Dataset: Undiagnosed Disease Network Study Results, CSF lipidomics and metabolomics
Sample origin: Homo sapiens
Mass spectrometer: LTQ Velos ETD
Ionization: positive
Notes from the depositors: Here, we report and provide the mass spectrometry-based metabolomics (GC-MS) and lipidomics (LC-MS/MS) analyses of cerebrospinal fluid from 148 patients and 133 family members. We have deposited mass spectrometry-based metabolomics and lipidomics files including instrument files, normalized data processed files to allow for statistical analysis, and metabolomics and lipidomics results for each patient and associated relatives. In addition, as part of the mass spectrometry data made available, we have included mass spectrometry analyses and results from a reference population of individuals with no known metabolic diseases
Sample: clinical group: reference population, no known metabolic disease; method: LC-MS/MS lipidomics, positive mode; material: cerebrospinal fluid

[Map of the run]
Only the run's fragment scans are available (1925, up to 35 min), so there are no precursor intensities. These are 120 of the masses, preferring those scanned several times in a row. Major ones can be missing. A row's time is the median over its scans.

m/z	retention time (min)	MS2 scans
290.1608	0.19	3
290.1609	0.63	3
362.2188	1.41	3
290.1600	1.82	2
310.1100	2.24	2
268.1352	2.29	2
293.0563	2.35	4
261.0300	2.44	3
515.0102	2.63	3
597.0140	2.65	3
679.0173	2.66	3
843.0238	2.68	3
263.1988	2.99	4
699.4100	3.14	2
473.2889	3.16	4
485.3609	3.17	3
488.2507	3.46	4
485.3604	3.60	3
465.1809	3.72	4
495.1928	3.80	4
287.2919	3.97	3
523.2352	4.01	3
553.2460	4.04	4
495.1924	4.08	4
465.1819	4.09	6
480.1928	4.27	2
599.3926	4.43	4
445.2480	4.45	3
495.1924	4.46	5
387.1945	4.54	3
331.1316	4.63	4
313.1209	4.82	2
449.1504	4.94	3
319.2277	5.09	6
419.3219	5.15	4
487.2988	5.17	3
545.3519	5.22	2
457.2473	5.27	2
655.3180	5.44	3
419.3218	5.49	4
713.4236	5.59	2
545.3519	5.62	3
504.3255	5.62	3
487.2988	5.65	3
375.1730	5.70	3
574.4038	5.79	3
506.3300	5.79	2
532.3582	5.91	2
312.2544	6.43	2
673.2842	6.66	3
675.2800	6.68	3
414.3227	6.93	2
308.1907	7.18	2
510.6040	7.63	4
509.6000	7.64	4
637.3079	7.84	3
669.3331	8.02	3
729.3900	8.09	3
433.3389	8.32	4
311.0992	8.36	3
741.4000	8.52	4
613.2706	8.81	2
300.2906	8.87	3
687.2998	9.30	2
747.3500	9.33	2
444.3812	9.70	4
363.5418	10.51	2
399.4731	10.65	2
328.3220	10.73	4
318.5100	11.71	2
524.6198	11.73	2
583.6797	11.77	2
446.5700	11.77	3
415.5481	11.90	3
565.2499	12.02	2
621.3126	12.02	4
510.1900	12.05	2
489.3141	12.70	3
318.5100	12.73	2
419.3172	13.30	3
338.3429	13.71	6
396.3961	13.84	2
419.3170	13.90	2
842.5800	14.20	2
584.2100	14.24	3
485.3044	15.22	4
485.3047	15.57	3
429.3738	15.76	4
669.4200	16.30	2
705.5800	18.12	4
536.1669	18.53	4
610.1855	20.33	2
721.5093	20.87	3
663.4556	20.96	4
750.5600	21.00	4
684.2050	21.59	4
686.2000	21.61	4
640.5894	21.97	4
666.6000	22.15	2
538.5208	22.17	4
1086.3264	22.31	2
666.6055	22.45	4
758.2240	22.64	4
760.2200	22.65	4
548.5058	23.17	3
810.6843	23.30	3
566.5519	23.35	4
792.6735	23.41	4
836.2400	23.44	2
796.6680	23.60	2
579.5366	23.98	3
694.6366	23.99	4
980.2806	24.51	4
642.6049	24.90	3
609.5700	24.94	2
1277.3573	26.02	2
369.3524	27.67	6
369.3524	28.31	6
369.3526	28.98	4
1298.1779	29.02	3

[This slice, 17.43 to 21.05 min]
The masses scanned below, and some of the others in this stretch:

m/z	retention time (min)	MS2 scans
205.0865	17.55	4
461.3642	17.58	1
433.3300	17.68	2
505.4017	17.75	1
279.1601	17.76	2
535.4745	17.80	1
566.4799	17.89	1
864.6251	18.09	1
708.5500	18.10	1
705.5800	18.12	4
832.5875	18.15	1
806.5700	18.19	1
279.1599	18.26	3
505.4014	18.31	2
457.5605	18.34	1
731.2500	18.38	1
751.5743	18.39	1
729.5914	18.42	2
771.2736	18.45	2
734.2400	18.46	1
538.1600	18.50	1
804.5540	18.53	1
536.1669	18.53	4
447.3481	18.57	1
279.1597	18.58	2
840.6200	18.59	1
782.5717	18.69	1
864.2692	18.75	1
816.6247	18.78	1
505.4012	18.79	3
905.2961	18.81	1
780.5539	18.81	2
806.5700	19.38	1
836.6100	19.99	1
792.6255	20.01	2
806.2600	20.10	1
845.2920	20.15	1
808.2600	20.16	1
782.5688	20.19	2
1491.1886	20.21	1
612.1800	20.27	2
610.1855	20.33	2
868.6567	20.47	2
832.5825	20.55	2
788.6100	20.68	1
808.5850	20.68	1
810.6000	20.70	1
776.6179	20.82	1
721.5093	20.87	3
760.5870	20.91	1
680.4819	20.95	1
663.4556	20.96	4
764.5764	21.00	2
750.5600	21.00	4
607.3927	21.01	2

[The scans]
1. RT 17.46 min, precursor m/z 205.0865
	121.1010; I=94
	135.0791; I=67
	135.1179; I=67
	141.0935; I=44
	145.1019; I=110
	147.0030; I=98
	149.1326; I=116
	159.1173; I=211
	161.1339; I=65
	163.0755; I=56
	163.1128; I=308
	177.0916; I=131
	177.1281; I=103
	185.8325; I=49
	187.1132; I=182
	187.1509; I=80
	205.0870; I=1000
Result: Tentative composition C12H13O3+. This scan alone may not settle the call.

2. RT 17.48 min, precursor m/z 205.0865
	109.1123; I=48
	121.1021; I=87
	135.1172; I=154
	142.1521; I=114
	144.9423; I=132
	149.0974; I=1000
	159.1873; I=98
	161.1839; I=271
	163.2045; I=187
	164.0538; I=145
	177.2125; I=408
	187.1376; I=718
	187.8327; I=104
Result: Tentative composition C12H13O3+. This scan alone may not settle the call. Much of the strong signal is not assigned to this ion.

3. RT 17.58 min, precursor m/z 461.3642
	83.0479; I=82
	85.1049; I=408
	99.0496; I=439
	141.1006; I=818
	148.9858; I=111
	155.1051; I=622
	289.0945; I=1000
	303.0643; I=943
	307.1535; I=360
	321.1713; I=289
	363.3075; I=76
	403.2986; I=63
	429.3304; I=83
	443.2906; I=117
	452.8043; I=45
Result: Tentative composition C29H49O4+. This scan alone may not settle the call. Much of the strong signal is not assigned to this ion.

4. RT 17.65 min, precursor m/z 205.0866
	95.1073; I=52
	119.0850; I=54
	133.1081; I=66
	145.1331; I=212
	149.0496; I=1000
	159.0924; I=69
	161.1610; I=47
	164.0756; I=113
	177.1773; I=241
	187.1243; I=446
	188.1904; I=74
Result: Tentative composition C12H13O3+. This scan alone may not settle the call. Much of the strong signal is not assigned to this ion.

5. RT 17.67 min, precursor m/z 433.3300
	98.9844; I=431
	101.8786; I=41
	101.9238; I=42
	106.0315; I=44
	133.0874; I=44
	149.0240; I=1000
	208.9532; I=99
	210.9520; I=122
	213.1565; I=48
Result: Tentative composition C27H45O4+. Confidence 0.58.
Assigned peaks:
149.0240 = C8H5O3+
Chance of each structure for C27H44O4 [M+H]+:
2-O-decyl 1-O-nonyl benzene-1,2-dicarboxylate, CCCCCCCCCCOC(=O)c1ccccc1C(=O)OCCCCCCCCC (16%)
something else (84%)

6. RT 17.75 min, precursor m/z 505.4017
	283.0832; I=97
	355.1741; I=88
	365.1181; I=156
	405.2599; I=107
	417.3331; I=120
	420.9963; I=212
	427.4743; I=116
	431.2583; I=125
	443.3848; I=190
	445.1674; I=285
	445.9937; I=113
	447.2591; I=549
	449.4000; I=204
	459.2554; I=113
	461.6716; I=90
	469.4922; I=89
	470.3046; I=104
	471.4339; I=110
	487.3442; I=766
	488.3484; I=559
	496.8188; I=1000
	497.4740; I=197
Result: Tentative composition C30H53N2O4+. This scan alone may not settle the call.

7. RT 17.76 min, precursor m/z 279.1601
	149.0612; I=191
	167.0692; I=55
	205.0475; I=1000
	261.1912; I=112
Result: Ion formula C16H23O4+; adduct and structure open. This scan alone may not settle the call. Much of the strong signal is not assigned to this ion.

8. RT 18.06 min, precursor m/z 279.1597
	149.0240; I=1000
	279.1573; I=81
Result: Tentatively Dibutyl phthalate, CCCCOC(=O)c1ccccc1C(=O)OCCCC or a related isomer (C16H22O4, [M+H]+). Confidence 0.51.
Assigned peaks:
279.1573 = precursor
149.0240 = C8H5O3+

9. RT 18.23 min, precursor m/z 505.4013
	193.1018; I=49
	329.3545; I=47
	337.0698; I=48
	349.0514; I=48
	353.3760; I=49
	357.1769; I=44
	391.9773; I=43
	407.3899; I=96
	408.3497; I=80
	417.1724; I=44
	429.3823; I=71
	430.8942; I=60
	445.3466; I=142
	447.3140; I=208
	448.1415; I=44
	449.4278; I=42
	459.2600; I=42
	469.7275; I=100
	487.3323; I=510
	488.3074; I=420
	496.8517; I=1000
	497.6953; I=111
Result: Tentative composition C30H53N2O4+. This scan alone may not settle the call. Much of the strong signal is not assigned to this ion.

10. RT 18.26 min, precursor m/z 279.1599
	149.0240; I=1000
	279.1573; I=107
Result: Tentatively Dibutyl phthalate, CCCCOC(=O)c1ccccc1C(=O)OCCCC or a related isomer (C16H22O4, [M+H]+). Confidence 0.51.
Assigned peaks:
279.1573 = precursor
149.0240 = C8H5O3+

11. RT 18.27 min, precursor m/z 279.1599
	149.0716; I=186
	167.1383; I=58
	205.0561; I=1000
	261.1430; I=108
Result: Ion formula C16H23O4+; adduct and structure open. This scan alone may not settle the call. Much of the strong signal is not assigned to this ion.

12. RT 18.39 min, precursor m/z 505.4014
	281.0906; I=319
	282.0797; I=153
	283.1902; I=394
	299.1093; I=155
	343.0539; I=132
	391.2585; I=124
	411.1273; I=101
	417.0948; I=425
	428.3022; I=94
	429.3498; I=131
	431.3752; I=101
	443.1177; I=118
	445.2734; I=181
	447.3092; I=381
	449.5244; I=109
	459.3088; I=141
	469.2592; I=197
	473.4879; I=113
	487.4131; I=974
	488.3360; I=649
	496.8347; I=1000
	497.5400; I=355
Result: Tentative composition C30H53N2O4+. This scan alone may not settle the call.

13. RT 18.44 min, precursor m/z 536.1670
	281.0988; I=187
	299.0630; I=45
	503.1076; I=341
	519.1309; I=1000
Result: Likely siloxane background ion. This scan alone may not settle the call. Confidence 0.93.

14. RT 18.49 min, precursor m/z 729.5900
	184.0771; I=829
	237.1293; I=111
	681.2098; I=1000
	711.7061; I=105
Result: Tentative composition C41H82N2O6P+. Much of the strong signal is not assigned to this ion.

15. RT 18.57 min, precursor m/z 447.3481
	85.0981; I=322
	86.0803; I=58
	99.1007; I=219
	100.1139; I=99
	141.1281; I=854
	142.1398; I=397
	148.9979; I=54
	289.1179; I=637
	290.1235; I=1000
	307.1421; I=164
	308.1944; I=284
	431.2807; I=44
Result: Tentative composition C28H47O4+. This scan alone may not settle the call. Much of the strong signal is not assigned to this ion.

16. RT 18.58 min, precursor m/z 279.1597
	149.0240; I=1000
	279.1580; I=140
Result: Tentatively Dibutyl phthalate, CCCCOC(=O)c1ccccc1C(=O)OCCCC or a related isomer (C16H22O4, [M+H]+). Confidence 0.52.
Assigned peaks:
279.1580 = precursor
149.0240 = C8H5O3+

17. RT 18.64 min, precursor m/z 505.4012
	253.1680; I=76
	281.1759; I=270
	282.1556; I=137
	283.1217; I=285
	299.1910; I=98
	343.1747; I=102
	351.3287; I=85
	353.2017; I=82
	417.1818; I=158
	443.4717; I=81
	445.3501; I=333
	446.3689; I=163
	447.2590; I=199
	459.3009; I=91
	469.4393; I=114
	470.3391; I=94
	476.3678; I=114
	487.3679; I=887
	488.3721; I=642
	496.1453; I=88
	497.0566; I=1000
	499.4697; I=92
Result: Tentative composition C30H53N2O4+.

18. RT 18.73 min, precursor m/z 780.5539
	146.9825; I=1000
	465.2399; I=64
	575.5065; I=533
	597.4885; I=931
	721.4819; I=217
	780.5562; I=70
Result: Ion C42H80NNaO8P+, likely [M+Na]+ of C42H80NO8P; structure open. Confidence 0.83.
Assigned peaks:
780.5562 = precursor
721.4819 = C39H71NaO8P+ (loss of C3H9N)
465.2399 = C23H39NaO6P+
146.9825 = C2H5NaO4P+

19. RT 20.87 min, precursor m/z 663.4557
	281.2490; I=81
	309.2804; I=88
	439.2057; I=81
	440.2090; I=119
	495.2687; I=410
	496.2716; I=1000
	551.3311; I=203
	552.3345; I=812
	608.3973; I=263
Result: [M+H]+ of C42H63O4P. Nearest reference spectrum Tris(2,4-di-tert-butylphenyl)phosphate, CC(C)(C)c1ccc(OP(=O)(Oc2ccc(C(C)(C)C)cc2C(C)(C)C)Oc2ccc(C(C)(C)C)cc2C(C)(C)C)c(C(C)(C)C)c1; the fit is partial, so an isomer is as likely.
Assigned peaks:
551.3311 = C34H48O4P+
495.2687 = C30H40O4P+
439.2057 = C26H32O4P+

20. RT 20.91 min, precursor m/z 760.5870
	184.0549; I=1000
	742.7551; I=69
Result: Ion formula C42H83NO8P+; adduct and structure open. This scan alone may not settle the call. Much of the strong signal is not assigned to this ion.

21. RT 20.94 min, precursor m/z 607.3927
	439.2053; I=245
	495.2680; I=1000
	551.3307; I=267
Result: Ion C38H56O4P+, likely [M+H]+ of C38H55O4P; structure open. Confidence 0.88.
Assigned peaks:
551.3307 = C34H48O4P+ (loss of C4H8)
495.2680 = C30H40O4P+
439.2053 = C26H32O4P+
Chance of each structure for C38H55O4P [M+H]+:
CC(C)(C)c1ccc(OP(=O)(Oc2ccc(C(C)(C)C)cc2C(C)(C)C)Oc2ccc(C(C)(C)C)cc2C(C)(C)C)cc1 (in silico) (16%)
(2-tert-butylphenyl) bis(2,4-ditert-butylphenyl) phosphate, CC(C)(C)c1ccc(OP(=O)(Oc2ccccc2C(C)(C)C)Oc2ccc(C(C)(C)C)cc2C(C)(C)C)c(C(C)(C)C)c1 (4%)
something else (80%)

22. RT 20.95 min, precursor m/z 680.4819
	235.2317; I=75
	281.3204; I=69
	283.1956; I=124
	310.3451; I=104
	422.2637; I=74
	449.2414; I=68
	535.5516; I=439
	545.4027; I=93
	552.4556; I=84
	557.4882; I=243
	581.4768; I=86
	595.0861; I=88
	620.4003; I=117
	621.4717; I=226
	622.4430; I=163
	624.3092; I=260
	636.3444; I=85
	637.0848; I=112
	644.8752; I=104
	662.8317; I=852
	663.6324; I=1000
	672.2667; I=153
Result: Tentative composition C42H67NO4P+. Another ion of the same compound would help confirm this.

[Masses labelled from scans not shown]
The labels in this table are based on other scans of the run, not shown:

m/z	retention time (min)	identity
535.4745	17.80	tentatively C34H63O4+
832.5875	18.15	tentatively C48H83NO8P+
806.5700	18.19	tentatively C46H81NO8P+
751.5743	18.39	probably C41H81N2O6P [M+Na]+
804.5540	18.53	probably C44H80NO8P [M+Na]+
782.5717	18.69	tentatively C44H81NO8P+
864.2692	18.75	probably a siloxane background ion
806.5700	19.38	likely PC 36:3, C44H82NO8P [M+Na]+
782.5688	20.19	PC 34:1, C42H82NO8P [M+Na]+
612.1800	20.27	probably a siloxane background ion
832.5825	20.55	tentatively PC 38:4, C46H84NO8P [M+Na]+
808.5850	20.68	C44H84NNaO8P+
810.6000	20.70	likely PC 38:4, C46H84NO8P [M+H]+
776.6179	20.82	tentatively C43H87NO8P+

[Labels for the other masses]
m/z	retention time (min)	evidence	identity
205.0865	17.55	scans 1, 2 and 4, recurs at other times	tentatively C12H13O3+ (perhaps background, or a peak's tail)
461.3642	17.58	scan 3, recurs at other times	tentatively C29H49O4+ (the spectrum may be mixed) (perhaps background, or a peak's tail)
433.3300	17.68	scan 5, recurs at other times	tentatively C27H45O4+ (perhaps background, or a peak's tail)
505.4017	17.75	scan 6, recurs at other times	tentatively C30H53N2O4+ (perhaps background, or a peak's tail)
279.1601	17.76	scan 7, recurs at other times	probably C16H23O4+ (the spectrum may be mixed) (perhaps background, or a peak's tail)
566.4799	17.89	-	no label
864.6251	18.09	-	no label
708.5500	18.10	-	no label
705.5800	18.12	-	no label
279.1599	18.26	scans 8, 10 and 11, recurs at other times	tentatively Dibutyl phthalate or an isomer, C16H22O4 [M+H]+, usually a lab contaminant (perhaps background, or a peak's tail)
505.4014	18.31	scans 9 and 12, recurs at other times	tentatively C30H53N2O4+ (the spectrum may be mixed) (perhaps background, or a peak's tail)
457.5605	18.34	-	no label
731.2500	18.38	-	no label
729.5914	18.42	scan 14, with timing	probably [M+H]+ of the molecule that gives 751.5743 (C41H81N2O6P)
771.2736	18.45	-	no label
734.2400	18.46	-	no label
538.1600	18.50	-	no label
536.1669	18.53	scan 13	probably a siloxane background ion
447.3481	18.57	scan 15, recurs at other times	tentatively C28H47O4+ (the spectrum may be mixed) (perhaps background, or a peak's tail)
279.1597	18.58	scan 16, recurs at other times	tentatively Dibutyl phthalate or an isomer, C16H22O4 [M+H]+, usually a lab contaminant (perhaps background, or a peak's tail)
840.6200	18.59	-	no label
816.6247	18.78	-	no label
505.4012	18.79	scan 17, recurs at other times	tentatively C30H53N2O4+ (perhaps background, or a peak's tail)
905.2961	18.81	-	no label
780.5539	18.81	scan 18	probably C42H80NO8P [M+Na]+
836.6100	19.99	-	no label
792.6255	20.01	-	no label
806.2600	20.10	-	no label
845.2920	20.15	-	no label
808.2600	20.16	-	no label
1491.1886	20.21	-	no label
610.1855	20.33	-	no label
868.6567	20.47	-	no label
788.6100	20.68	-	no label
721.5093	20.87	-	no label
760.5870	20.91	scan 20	probably C42H83NO8P+ (the spectrum may be mixed)
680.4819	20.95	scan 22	tentatively C42H67NO4P+
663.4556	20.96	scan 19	tentatively Tris(2,4-di-tert-butylphenyl)phosphate or an isomer, C42H63O4P [M+H]+, usually a lab contaminant
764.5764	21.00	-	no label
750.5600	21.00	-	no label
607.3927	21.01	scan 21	probably C38H55O4P [M+H]+

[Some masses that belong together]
- At 18.39 min, 2 masses probably come from one molecule, C41H81N2O6P: 751.5743 [M+Na]+ and 729.5914 [M+H]+.